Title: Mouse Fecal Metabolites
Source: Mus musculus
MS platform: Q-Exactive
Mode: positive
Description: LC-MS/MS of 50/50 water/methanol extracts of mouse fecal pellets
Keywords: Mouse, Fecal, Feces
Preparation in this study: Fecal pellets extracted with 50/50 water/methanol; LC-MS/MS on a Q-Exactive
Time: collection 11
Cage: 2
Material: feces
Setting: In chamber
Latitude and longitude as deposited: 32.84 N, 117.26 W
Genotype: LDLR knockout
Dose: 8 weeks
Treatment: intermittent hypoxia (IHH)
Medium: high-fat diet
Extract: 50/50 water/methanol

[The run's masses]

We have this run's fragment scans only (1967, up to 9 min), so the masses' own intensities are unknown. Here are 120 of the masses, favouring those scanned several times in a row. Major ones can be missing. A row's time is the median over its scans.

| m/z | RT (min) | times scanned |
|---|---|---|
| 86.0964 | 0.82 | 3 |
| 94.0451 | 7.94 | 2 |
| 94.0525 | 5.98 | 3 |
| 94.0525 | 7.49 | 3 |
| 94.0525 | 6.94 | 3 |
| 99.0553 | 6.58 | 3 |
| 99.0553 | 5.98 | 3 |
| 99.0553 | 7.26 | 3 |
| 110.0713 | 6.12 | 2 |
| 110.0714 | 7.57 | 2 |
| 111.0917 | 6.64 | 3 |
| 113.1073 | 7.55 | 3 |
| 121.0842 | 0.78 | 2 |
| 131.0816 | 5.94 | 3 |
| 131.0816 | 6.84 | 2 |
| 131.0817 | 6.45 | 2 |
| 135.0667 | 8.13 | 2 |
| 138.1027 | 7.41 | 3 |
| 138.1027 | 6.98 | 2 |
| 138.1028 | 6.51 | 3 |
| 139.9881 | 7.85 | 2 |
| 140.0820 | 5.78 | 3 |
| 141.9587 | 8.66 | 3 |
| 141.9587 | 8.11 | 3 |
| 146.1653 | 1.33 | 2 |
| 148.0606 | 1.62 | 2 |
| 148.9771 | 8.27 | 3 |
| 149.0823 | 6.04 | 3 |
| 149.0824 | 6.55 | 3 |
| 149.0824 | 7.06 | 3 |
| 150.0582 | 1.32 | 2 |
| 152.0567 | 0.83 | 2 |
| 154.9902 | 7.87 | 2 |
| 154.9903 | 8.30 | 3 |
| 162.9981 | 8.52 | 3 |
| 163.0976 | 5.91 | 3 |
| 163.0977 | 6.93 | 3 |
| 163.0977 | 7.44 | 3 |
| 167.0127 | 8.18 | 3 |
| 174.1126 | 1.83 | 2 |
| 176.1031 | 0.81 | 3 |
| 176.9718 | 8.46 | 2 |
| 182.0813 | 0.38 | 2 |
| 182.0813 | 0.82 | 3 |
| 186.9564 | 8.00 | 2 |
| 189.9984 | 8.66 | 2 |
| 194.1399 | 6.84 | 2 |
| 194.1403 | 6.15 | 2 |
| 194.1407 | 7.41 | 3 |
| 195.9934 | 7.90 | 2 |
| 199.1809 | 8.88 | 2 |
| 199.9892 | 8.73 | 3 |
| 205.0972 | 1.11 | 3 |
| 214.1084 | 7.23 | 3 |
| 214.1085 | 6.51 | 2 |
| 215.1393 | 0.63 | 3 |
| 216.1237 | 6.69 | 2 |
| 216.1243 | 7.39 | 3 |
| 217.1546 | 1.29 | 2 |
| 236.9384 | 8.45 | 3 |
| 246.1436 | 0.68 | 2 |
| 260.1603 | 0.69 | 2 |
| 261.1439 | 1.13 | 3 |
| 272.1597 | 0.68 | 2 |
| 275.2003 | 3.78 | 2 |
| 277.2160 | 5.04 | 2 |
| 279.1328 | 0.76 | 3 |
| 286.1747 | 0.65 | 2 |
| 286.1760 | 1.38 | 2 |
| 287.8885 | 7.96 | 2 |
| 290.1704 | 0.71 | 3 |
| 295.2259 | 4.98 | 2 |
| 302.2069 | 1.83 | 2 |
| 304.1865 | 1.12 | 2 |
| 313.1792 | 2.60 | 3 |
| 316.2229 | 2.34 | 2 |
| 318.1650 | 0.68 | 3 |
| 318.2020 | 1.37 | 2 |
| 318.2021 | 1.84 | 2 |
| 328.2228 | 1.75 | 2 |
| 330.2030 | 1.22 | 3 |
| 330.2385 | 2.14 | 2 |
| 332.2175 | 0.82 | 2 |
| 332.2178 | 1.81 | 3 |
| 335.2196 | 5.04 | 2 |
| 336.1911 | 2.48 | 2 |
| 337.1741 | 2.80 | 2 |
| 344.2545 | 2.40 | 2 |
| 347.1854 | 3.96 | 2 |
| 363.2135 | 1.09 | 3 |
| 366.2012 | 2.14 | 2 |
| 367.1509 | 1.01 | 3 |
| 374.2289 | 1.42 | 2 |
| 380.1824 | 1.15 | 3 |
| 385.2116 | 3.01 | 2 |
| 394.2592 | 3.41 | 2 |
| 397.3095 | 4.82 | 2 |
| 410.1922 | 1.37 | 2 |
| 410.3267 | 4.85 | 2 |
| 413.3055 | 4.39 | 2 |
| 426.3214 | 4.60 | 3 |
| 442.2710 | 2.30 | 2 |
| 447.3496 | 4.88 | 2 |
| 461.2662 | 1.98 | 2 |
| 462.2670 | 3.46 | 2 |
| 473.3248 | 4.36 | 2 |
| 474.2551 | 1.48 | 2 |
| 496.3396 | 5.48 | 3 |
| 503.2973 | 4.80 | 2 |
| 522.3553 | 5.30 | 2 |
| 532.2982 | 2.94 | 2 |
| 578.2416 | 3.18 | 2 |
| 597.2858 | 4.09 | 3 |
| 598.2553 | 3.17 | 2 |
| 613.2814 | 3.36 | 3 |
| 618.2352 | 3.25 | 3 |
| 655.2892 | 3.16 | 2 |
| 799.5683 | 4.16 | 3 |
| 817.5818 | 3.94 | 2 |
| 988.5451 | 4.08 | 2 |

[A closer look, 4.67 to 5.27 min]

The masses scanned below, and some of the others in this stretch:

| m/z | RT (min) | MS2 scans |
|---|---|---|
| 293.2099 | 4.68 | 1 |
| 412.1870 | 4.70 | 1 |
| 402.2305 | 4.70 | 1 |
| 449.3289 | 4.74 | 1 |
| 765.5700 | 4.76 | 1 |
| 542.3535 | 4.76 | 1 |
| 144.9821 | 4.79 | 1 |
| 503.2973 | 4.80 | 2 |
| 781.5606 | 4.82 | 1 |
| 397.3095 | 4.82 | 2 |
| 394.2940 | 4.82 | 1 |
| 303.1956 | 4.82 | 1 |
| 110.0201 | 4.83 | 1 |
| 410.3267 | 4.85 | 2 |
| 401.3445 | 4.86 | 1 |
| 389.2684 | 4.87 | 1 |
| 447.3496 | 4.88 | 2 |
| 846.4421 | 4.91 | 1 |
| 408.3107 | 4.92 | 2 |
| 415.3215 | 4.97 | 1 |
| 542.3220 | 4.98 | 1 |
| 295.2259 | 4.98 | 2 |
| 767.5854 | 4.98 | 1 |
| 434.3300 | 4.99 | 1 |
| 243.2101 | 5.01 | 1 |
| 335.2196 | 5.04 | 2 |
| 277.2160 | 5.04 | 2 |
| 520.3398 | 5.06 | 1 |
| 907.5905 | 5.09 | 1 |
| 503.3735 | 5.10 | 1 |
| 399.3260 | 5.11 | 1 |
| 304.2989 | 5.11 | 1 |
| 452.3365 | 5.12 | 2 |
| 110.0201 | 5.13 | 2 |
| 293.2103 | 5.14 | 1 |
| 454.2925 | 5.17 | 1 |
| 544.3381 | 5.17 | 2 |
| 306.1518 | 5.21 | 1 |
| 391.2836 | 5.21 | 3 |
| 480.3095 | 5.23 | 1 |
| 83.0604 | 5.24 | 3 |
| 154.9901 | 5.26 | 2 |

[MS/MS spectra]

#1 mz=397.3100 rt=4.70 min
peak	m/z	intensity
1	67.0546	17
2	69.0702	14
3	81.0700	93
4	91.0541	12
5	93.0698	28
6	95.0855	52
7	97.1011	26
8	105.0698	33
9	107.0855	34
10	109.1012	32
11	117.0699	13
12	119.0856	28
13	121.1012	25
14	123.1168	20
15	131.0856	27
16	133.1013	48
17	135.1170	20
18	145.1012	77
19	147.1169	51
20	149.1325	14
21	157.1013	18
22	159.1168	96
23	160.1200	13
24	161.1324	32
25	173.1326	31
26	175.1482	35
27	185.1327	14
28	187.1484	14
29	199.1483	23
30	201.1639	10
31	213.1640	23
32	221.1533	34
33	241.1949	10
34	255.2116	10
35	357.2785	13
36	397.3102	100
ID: Ion formula C27H41O2+; adduct and structure open. Estimated probability 1.00. Class: Steroids and steroid derivatives.
Peak assignments: 67.0546: C5H7+; 69.0702: C5H9+; 81.0700: C6H9+; 91.0541: C7H7+; 93.0698: C7H9+; 95.0855: C7H11+; 97.1011: C7H13+; 105.0698: C8H9+; 107.0855: C8H11+; 109.1012: C8H13+; 117.0699: C9H9+; 119.0856: C9H11+; 121.1012: C9H13+; 123.1168: C9H15+; 131.0856: C10H11+; 133.1013: C10H13+; 135.1170: C10H15+; 145.1012: C11H13+; 147.1169: C11H15+; 149.1325: C11H17+; 157.1013: C12H13+; 159.1168: C12H15+; 161.1324: C12H17+; 173.1326: C13H17+; 175.1482: C13H19+; 185.1327: C14H17+; 187.1484: C14H19+; 199.1483: C15H19+; 201.1639: C15H21+; 213.1640: C16H21+; 221.1533: C14H21O2+; 241.1949: C18H25+; 255.2116: C19H27+; 357.2785: C24H37O2+ loss of C3H4; 397.3102: precursor

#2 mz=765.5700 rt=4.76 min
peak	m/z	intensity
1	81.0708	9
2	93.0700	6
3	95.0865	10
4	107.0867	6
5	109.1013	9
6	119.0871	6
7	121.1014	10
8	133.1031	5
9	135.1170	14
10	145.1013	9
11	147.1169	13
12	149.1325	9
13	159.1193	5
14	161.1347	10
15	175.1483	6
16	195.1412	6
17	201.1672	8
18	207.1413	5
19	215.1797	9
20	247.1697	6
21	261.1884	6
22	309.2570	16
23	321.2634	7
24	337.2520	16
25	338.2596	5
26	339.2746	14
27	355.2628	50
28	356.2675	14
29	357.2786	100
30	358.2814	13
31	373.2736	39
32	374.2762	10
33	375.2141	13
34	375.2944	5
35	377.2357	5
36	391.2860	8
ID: [M+H]+ of C48H76O7; a weak lead is CC(CCC(=O)OC1CCC2(C)C(C1)CC(O)C1C2CCC2(C)C(C(C)CCC(=O)O)CCC12)C1CCC2C3C(=O)CC4CC(O)CCC4(C)C3CCC12C or something close to it. Estimated probability 0.51. Class: Steroids and steroid derivatives. This scan alone may not settle the call.
Peak assignments: 81.0708: C6H9+; 93.0700: C7H9+; 95.0865: C7H11+; 109.1013: C8H13+; 121.1014: C9H13+; 135.1170: C10H15+; 145.1013: C11H13+; 147.1169: C11H15+; 149.1325: C11H17+; 175.1483: C13H19+; 215.1797: C16H23+; 247.1697: C16H23O2+; 309.2570: C23H33+; 321.2634: C17H37O5+; 337.2520: C24H33O+; 355.2628: C24H35O2+; 357.2786: C24H37O2+; 373.2736: C24H37O3+; 391.2860: C24H39O4+
Candidates, with the chance of each: CC(CCC(=O)OC1CCC2(C)C(C1)CC(O)C1C2CCC2(C)C(C(C)CCC(=O)O)CCC12)C1CCC2C3C(=O)CC4CC(O)CCC4(C)C3CCC12C as [M+H]+ (22%); CC(CCC(=O)O)C1CCC2C3C(O)CC4CC(OC(=O)CCC(C)C5CCC6C7C(O)CC8CC(O)CCC8(C)C7CC(O)C56C)CCC4(C)C3CCC12C as [M+H-H2O]+ (7%); CC(CCC(=O)OC1CCC2(C)C(CCC3C2CC(O)C2(C)C(C(C)CCC(=O)O)CCC32)C1)C1CCC2C3CCC4CC(O)CCC4(C)C3CC(=O)C12C as [M+H]+ (4%); none of these (67%)

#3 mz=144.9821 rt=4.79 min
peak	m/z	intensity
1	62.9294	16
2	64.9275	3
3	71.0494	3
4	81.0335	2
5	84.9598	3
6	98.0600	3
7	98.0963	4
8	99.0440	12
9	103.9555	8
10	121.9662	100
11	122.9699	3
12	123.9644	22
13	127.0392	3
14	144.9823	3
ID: Likely inorganic or metal-containing ion. Estimated probability 0.80.

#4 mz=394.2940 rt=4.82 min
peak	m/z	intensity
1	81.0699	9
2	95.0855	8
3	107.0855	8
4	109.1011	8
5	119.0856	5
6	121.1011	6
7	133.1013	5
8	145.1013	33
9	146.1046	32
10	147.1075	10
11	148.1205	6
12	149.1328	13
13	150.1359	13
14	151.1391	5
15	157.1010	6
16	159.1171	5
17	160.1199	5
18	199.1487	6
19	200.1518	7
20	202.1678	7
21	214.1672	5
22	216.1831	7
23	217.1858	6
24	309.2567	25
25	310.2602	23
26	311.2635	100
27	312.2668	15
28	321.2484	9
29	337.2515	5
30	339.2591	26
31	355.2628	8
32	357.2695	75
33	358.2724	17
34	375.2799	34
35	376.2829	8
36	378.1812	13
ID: Ion formula C23H40NO4+; adduct and structure open. This scan alone may not settle the call.

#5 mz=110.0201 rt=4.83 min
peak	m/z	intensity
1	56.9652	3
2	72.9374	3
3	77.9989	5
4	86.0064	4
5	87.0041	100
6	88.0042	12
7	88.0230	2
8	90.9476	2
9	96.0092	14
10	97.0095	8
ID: Likely inorganic or metal-containing ion. This scan alone may not settle the call. Estimated probability 0.89.

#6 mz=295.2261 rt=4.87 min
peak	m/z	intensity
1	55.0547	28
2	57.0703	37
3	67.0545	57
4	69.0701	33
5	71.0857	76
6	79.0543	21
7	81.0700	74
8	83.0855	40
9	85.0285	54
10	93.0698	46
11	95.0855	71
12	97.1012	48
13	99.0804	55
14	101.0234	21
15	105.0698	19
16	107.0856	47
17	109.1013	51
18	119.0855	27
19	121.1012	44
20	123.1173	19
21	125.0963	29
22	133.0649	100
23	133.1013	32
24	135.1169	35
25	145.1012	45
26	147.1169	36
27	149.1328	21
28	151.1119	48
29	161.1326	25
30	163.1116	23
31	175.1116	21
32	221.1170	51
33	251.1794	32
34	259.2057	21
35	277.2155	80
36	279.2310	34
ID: Ion formula C18H31O3+; adduct and structure open. Estimated probability 1.00.
Peak assignments: 55.0547: C4H7+; 57.0703: C4H9+; 67.0545: C5H7+; 69.0701: C5H9+; 71.0857: C5H11+; 79.0543: C6H7+; 81.0700: C6H9+; 83.0855: C6H11+; 85.0285: C4H5O2+; 93.0698: C7H9+; 95.0855: C7H11+; 97.1012: C7H13+; 99.0804: C6H11O+; 101.0234: C4H5O3+; 105.0698: C8H9+; 107.0856: C8H11+; 109.1013: C8H13+; 119.0855: C9H11+; 121.1012: C9H13+; 123.1173: C9H15+; 125.0963: C8H13O+; 133.0649: C9H9O+; 133.1013: C10H13+; 135.1169: C10H15+; 145.1012: C11H13+; 147.1169: C11H15+; 149.1328: C11H17+; 151.1119: C10H15O+; 161.1326: C12H17+; 163.1116: C11H15O+; 259.2057: C18H27O+ loss of 2 H2O; 277.2155: C18H29O2+ loss of H2O

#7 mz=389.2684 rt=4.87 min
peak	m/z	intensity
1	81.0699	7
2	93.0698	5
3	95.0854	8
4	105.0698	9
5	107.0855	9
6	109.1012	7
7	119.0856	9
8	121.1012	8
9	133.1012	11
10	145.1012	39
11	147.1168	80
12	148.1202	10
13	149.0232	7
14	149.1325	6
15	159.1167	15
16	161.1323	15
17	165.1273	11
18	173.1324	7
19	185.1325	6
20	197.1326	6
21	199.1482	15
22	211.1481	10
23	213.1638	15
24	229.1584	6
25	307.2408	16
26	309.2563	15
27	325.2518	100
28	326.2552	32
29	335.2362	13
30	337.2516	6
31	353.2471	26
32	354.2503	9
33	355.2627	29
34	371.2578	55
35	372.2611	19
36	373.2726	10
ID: Ion formula C24H37O4+; adduct and structure open. Estimated probability 1.00. Class: Steroids and steroid derivatives.
Peak assignments: 81.0699: C6H9+; 93.0698: C7H9+; 95.0854: C7H11+; 105.0698: C8H9+; 107.0855: C8H11+; 109.1012: C8H13+; 119.0856: C9H11+; 121.1012: C9H13+; 133.1012: C10H13+; 145.1012: C11H13+; 147.1168: C11H15+; 149.0232: C8H5O3+; 149.1325: C11H17+; 159.1167: C12H15+; 161.1323: C12H17+; 165.1273: C11H17O+; 173.1324: C13H17+; 185.1325: C14H17+; 197.1326: C15H17+; 199.1482: C15H19+; 211.1481: C16H19+; 213.1638: C16H21+; 229.1584: C16H21O+; 307.2408: C23H31+; 309.2563: C23H33+ loss of CH4O4; 325.2518: C23H33O+ loss of CH2O2 + H2O; 335.2362: C24H31O+ loss of 3 H2O; 353.2471: C24H33O2+ loss of 2 H2O; 371.2578: C24H35O3+ loss of H2O

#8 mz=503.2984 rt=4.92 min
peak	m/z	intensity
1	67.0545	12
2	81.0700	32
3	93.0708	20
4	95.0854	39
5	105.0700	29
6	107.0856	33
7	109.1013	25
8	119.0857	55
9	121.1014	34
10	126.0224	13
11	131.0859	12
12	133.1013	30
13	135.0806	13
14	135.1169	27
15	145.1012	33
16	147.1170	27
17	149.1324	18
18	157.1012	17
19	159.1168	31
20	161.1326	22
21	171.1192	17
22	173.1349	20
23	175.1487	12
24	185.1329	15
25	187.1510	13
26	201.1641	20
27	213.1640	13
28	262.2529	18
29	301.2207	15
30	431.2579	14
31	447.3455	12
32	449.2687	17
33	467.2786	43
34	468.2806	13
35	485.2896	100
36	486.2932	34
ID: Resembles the [M+H]+ spectrum of Prostaglandin D1 Alcohol (CCCCCC(O)C=CC1C(=O)CC(O)C1CCCCCCCO, m/z 341.2686); the precursor differs by +C9H6O3. So [M+H]+ of C29H42O7. The scaffold is a hypothesis.
Peak assignments: 67.0545: C5H7+; 81.0700: C6H9+; 93.0708: C7H9+; 95.0854: C7H11+; 105.0700: C8H9+; 107.0856: C8H11+; 109.1013: C8H13+; 119.0857: C9H11+; 121.1014: C9H13+; 131.0859: C10H11+; 133.1013: C10H13+; 135.1169: C10H15+; 145.1012: C11H13+; 147.1170: C11H15+; 149.1324: C11H17+; 157.1012: C12H13+; 159.1168: C12H15+; 161.1326: C12H17+; 175.1487: C13H19+; 185.1329: C14H17+; 201.1641: C15H21+; 213.1640: C16H21+; 449.2687: C29H37O4+ loss of 3 H2O; 467.2786: C29H39O5+ loss of 2 H2O; 485.2896: C29H41O6+ loss of H2O

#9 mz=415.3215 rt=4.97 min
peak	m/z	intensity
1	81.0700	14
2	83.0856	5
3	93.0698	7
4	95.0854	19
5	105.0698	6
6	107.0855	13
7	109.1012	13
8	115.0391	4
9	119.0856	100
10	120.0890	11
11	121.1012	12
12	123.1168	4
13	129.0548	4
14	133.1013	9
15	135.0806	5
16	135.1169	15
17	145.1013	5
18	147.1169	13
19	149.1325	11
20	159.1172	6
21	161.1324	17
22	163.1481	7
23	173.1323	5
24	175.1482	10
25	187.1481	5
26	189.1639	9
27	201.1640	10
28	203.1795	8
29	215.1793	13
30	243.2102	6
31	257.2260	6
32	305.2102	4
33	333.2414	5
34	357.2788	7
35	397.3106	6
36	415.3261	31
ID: Ion formula C27H43O3+; adduct and structure open. Estimated probability 1.00. Class: Steroids and steroid derivatives.
Peak assignments: 81.0700: C6H9+; 83.0856: C6H11+; 93.0698: C7H9+; 95.0854: C7H11+; 105.0698: C8H9+; 107.0855: C8H11+; 109.1012: C8H13+; 115.0391: C5H7O3+; 119.0856: C9H11+; 121.1012: C9H13+; 129.0548: C6H9O3+; 133.1013: C10H13+; 135.0806: C9H11O+; 135.1169: C10H15+; 145.1013: C11H13+; 147.1169: C11H15+; 149.1325: C11H17+; 159.1172: C12H15+; 161.1324: C12H17+; 163.1481: C12H19+; 173.1323: C13H17+; 175.1482: C13H19+; 187.1481: C14H19+; 189.1639: C14H21+; 201.1640: C15H21+; 203.1795: C15H23+; 215.1793: C16H23+; 243.2102: C18H27+; 257.2260: C19H29+; 333.2414: C21H33O3+ loss of C6H10; 357.2788: C24H37O2+ loss of C3H6O; 397.3106: C27H41O2+ loss of H2O

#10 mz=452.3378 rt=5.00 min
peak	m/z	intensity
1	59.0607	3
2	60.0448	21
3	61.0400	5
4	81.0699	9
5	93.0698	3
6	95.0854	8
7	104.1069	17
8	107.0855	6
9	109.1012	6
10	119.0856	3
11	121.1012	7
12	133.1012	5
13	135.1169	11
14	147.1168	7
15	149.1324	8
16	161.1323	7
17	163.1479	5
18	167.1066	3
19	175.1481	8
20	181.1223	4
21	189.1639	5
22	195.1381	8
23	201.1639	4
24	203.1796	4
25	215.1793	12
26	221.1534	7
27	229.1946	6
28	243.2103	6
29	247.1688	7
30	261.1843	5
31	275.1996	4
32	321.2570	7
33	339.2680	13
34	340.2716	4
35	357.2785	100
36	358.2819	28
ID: Ion formula C26H46NO5+; adduct and structure open. Estimated probability 0.99. Class: Steroids and steroid derivatives.
Peak assignments: 81.0699: C6H9+; 95.0854: C7H11+; 107.0855: C8H11+; 109.1012: C8H13+; 121.1012: C9H13+; 133.1012: C10H13+; 135.1169: C10H15+; 147.1168: C11H15+; 149.1324: C11H17+; 161.1323: C12H17+; 163.1479: C12H19+; 175.1481: C13H19+; 181.1223: C11H17O2+; 189.1639: C14H21+; 195.1381: C12H19O2+; 201.1639: C15H21+; 215.1793: C16H23+; 221.1534: C14H21O2+; 229.1946: C17H25+; 243.2103: C18H27+; 247.1688: C16H23O2+; 261.1843: C17H25O2+; 275.1996: C18H27O2+; 321.2570: C24H33+; 339.2680: C24H35O+; 357.2785: C24H37O2+

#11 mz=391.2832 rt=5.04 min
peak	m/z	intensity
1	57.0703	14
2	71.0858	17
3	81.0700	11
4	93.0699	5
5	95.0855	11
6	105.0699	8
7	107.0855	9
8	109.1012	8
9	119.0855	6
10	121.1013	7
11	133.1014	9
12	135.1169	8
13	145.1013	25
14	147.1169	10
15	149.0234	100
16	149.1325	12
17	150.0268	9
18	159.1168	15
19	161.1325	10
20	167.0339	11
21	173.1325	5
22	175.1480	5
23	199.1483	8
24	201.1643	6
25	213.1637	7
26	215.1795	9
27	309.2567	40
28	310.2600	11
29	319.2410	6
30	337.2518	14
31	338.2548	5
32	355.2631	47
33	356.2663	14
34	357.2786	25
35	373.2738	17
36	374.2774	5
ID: Ion formula C24H39O4+; adduct and structure open. Estimated probability 1.00. Class: Steroids and steroid derivatives. Possibly formed in the source.
Peak assignments: 57.0703: C4H9+; 71.0858: C5H11+; 81.0700: C6H9+; 93.0699: C7H9+; 95.0855: C7H11+; 105.0699: C8H9+; 107.0855: C8H11+; 109.1012: C8H13+; 119.0855: C9H11+; 121.1013: C9H13+; 133.1014: C10H13+; 135.1169: C10H15+; 145.1013: C11H13+; 147.1169: C11H15+; 149.0234: C8H5O3+; 149.1325: C11H17+; 159.1168: C12H15+; 161.1325: C12H17+; 167.0339: C8H7O4+; 173.1325: C13H17+; 175.1480: C13H19+; 199.1483: C15H19+; 201.1643: C15H21+; 213.1637: C16H21+; 215.1795: C16H23+; 309.2567: C23H33+; 319.2410: C24H31+; 337.2518: C24H33O+ loss of 3 H2O; 355.2631: C24H35O2+ loss of 2 H2O; 373.2738: C24H37O3+ loss of H2O

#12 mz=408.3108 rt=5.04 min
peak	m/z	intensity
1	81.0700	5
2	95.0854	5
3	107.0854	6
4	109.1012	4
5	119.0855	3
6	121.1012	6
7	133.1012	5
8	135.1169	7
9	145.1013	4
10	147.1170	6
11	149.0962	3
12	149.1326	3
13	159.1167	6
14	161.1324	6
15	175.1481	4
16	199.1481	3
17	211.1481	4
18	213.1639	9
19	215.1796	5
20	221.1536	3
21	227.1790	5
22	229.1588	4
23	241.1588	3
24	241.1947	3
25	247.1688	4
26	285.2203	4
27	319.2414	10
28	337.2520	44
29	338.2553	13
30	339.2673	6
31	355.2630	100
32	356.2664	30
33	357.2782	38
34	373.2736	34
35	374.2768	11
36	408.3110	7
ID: Ion formula C24H42NO4+; adduct and structure open. Estimated probability 1.00. Class: Steroids and steroid derivatives.
Peak assignments: 81.0700: C6H9+; 95.0854: C7H11+; 107.0854: C8H11+; 109.1012: C8H13+; 121.1012: C9H13+; 133.1012: C10H13+; 135.1169: C10H15+; 147.1170: C11H15+; 159.1167: C12H15+; 161.1324: C12H17+; 175.1481: C13H19+; 211.1481: C16H19+; 213.1639: C16H21+; 215.1796: C16H23+; 247.1688: C16H23O2+; 319.2414: C24H31+; 337.2520: C24H33O+; 355.2630: C24H35O2+ loss of 2 H2O + NH3; 373.2736: C24H37O3+ loss of H2O + NH3; 408.3110: precursor

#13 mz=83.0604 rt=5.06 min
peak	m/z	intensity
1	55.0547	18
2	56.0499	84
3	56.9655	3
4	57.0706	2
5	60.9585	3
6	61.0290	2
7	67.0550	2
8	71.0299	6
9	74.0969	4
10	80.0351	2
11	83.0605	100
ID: Likely formula C4H6N2 ([M+H]+, ion C4H7N2+). Estimated probability 0.96.
Peak assignments: 56.0499: C3H6N+ loss of HCN; 83.0605: precursor
Candidates for C4H6N2 [M+H]+, with the chance of each: Fomepizole, Cc1cn[nH]c1 (29%); 4-methylimidazole, Cc1cnc[nH]1 (6%); none of these (65%)

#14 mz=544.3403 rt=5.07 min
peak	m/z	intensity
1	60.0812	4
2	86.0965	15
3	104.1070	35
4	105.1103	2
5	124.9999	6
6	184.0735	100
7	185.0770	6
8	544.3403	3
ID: LPC 20:4, C28H50NO7P, [M+H]+; lysophosphatidylcholine by its class-specific fragments. Double-bond position and branching are not determined.
Peak assignments: 86.0965: C5H12N+; 104.1070: C5H14NO+; 124.9999: C2H6O4P+; 184.0735: C5H15NO4P+; 544.3403: precursor

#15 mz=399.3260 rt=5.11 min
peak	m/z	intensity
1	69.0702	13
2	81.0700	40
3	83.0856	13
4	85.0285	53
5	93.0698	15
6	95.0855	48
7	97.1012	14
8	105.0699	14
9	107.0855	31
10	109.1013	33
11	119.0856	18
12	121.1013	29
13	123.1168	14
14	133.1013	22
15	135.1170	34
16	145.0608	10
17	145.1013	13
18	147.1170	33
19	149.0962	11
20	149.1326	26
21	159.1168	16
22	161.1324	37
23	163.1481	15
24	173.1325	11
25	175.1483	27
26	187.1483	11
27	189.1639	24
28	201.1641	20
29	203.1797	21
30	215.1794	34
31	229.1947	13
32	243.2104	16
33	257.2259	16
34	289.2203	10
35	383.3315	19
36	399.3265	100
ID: Ion formula C27H43O2+; adduct and structure open. Estimated probability 0.99. Class: Steroids and steroid derivatives.
Peak assignments: 69.0702: C5H9+; 81.0700: C6H9+; 83.0856: C6H11+; 85.0285: C4H5O2+; 93.0698: C7H9+; 95.0855: C7H11+; 97.1012: C7H13+; 105.0699: C8H9+; 107.0855: C8H11+; 109.1013: C8H13+; 119.0856: C9H11+; 121.1013: C9H13+; 123.1168: C9H15+; 133.1013: C10H13+; 135.1170: C10H15+; 145.1013: C11H13+; 147.1170: C11H15+; 149.0962: C10H13O+; 149.1326: C11H17+; 159.1168: C12H15+; 161.1324: C12H17+; 163.1481: C12H19+; 173.1325: C13H17+; 175.1483: C13H19+; 187.1483: C14H19+; 189.1639: C14H21+; 201.1641: C15H21+; 203.1797: C15H23+; 215.1794: C16H23+; 229.1947: C17H25+; 243.2104: C18H27+; 257.2259: C19H29+; 399.3265: precursor
Candidates, with the chance of each: 3-hydroxy-5-cholestenoic acid, CC(CCCC(C)C1CCC2C3CC=C4CC(O)CCC4(C)C3CCC12C)C(=O)O as [M+H-H2O]+ (10%); 3beta,7beta-Dihydroxy-5beta-cholestan-26-oic acid, CC(CCCC(C)C1CCC2C3C(O)CC4CC(O)CCC4(C)C3CCC12C)C(=O)O as [M+H-2H2O]+ (3%); none of these (87%)

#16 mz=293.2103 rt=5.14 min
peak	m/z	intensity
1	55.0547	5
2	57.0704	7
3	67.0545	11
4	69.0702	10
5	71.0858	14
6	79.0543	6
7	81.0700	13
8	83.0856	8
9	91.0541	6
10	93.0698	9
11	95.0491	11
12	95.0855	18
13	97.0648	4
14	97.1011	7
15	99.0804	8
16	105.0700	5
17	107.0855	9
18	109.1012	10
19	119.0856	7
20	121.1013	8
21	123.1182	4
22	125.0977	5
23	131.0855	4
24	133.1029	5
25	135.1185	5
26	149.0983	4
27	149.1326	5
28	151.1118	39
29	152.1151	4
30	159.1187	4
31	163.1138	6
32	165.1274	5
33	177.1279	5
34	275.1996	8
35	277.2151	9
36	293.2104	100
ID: Ion formula C18H29O3+; adduct and structure open. Estimated probability 1.00.
Peak assignments: 55.0547: C4H7+; 57.0704: C4H9+; 67.0545: C5H7+; 69.0702: C5H9+; 71.0858: C5H11+; 79.0543: C6H7+; 81.0700: C6H9+; 83.0856: C6H11+; 91.0541: C7H7+; 93.0698: C7H9+; 95.0491: C6H7O+; 95.0855: C7H11+; 97.0648: C6H9O+; 97.1011: C7H13+; 99.0804: C6H11O+; 105.0700: C8H9+; 107.0855: C8H11+; 109.1012: C8H13+; 119.0856: C9H11+; 121.1013: C9H13+; 131.0855: C10H11+; 149.1326: C11H17+; 151.1118: C10H15O+; 165.1274: C11H17O+; 177.1279: C12H17O+; 275.1996: C18H27O2+ loss of H2O; 293.2104: precursor

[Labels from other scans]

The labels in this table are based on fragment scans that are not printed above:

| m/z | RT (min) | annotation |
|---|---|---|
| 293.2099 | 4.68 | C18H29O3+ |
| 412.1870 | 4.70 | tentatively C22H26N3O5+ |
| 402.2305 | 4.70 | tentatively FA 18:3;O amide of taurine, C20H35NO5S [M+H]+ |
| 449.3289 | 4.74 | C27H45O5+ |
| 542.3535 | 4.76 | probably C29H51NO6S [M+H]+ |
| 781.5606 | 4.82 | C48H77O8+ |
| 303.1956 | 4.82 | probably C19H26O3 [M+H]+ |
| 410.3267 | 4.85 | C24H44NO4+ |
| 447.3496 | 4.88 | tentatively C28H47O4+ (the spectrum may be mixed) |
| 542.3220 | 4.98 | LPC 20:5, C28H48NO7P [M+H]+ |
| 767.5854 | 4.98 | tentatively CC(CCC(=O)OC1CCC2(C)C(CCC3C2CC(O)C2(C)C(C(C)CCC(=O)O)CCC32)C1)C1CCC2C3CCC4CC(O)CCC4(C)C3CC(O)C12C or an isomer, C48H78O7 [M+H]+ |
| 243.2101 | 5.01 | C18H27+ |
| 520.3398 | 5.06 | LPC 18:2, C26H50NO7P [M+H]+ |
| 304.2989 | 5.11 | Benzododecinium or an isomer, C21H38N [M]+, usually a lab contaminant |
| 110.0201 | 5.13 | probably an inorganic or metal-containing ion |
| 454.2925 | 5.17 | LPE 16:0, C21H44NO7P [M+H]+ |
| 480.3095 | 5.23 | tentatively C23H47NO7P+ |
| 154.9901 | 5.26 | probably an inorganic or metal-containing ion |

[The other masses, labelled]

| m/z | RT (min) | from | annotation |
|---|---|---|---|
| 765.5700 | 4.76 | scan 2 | tentatively CC(CCC(=O)OC1CCC2(C)C(C1)CC(O)C1C2CCC2(C)C(C(C)CCC(=O)O)CCC12)C1CCC2C3C(=O)CC4CC(O)CCC4(C)C3CCC12C or an isomer, C48H76O7 [M+H]+ |
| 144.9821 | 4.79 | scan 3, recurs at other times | probably an inorganic or metal-containing ion (perhaps background, or a peak's tail) |
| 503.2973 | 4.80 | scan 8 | probably C29H42O7 [M+H]+ |
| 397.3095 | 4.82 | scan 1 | C27H41O2+ |
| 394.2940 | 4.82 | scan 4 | probably C23H40NO4+ |
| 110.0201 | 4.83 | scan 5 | probably an inorganic or metal-containing ion |
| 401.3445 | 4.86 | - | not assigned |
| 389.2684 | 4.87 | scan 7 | C24H37O4+ |
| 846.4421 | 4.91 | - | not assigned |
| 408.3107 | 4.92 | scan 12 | C24H42NO4+ |
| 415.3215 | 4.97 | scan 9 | C27H43O3+ |
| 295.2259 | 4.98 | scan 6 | C18H31O3+ |
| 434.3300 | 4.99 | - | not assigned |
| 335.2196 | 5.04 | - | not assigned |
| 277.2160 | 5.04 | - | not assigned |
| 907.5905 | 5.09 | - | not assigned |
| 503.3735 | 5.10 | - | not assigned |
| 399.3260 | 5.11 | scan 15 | C27H43O2+ |
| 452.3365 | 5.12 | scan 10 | C26H46NO5+ |
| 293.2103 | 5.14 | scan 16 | C18H29O3+ |
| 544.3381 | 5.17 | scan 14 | LPC 20:4, C28H50NO7P [M+H]+ |
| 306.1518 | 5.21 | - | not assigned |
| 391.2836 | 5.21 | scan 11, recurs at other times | C24H39O4+ (perhaps background, or a peak's tail) |
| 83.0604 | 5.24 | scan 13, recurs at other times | probably C4H6N2 [M+H]+ (perhaps background, or a peak's tail) |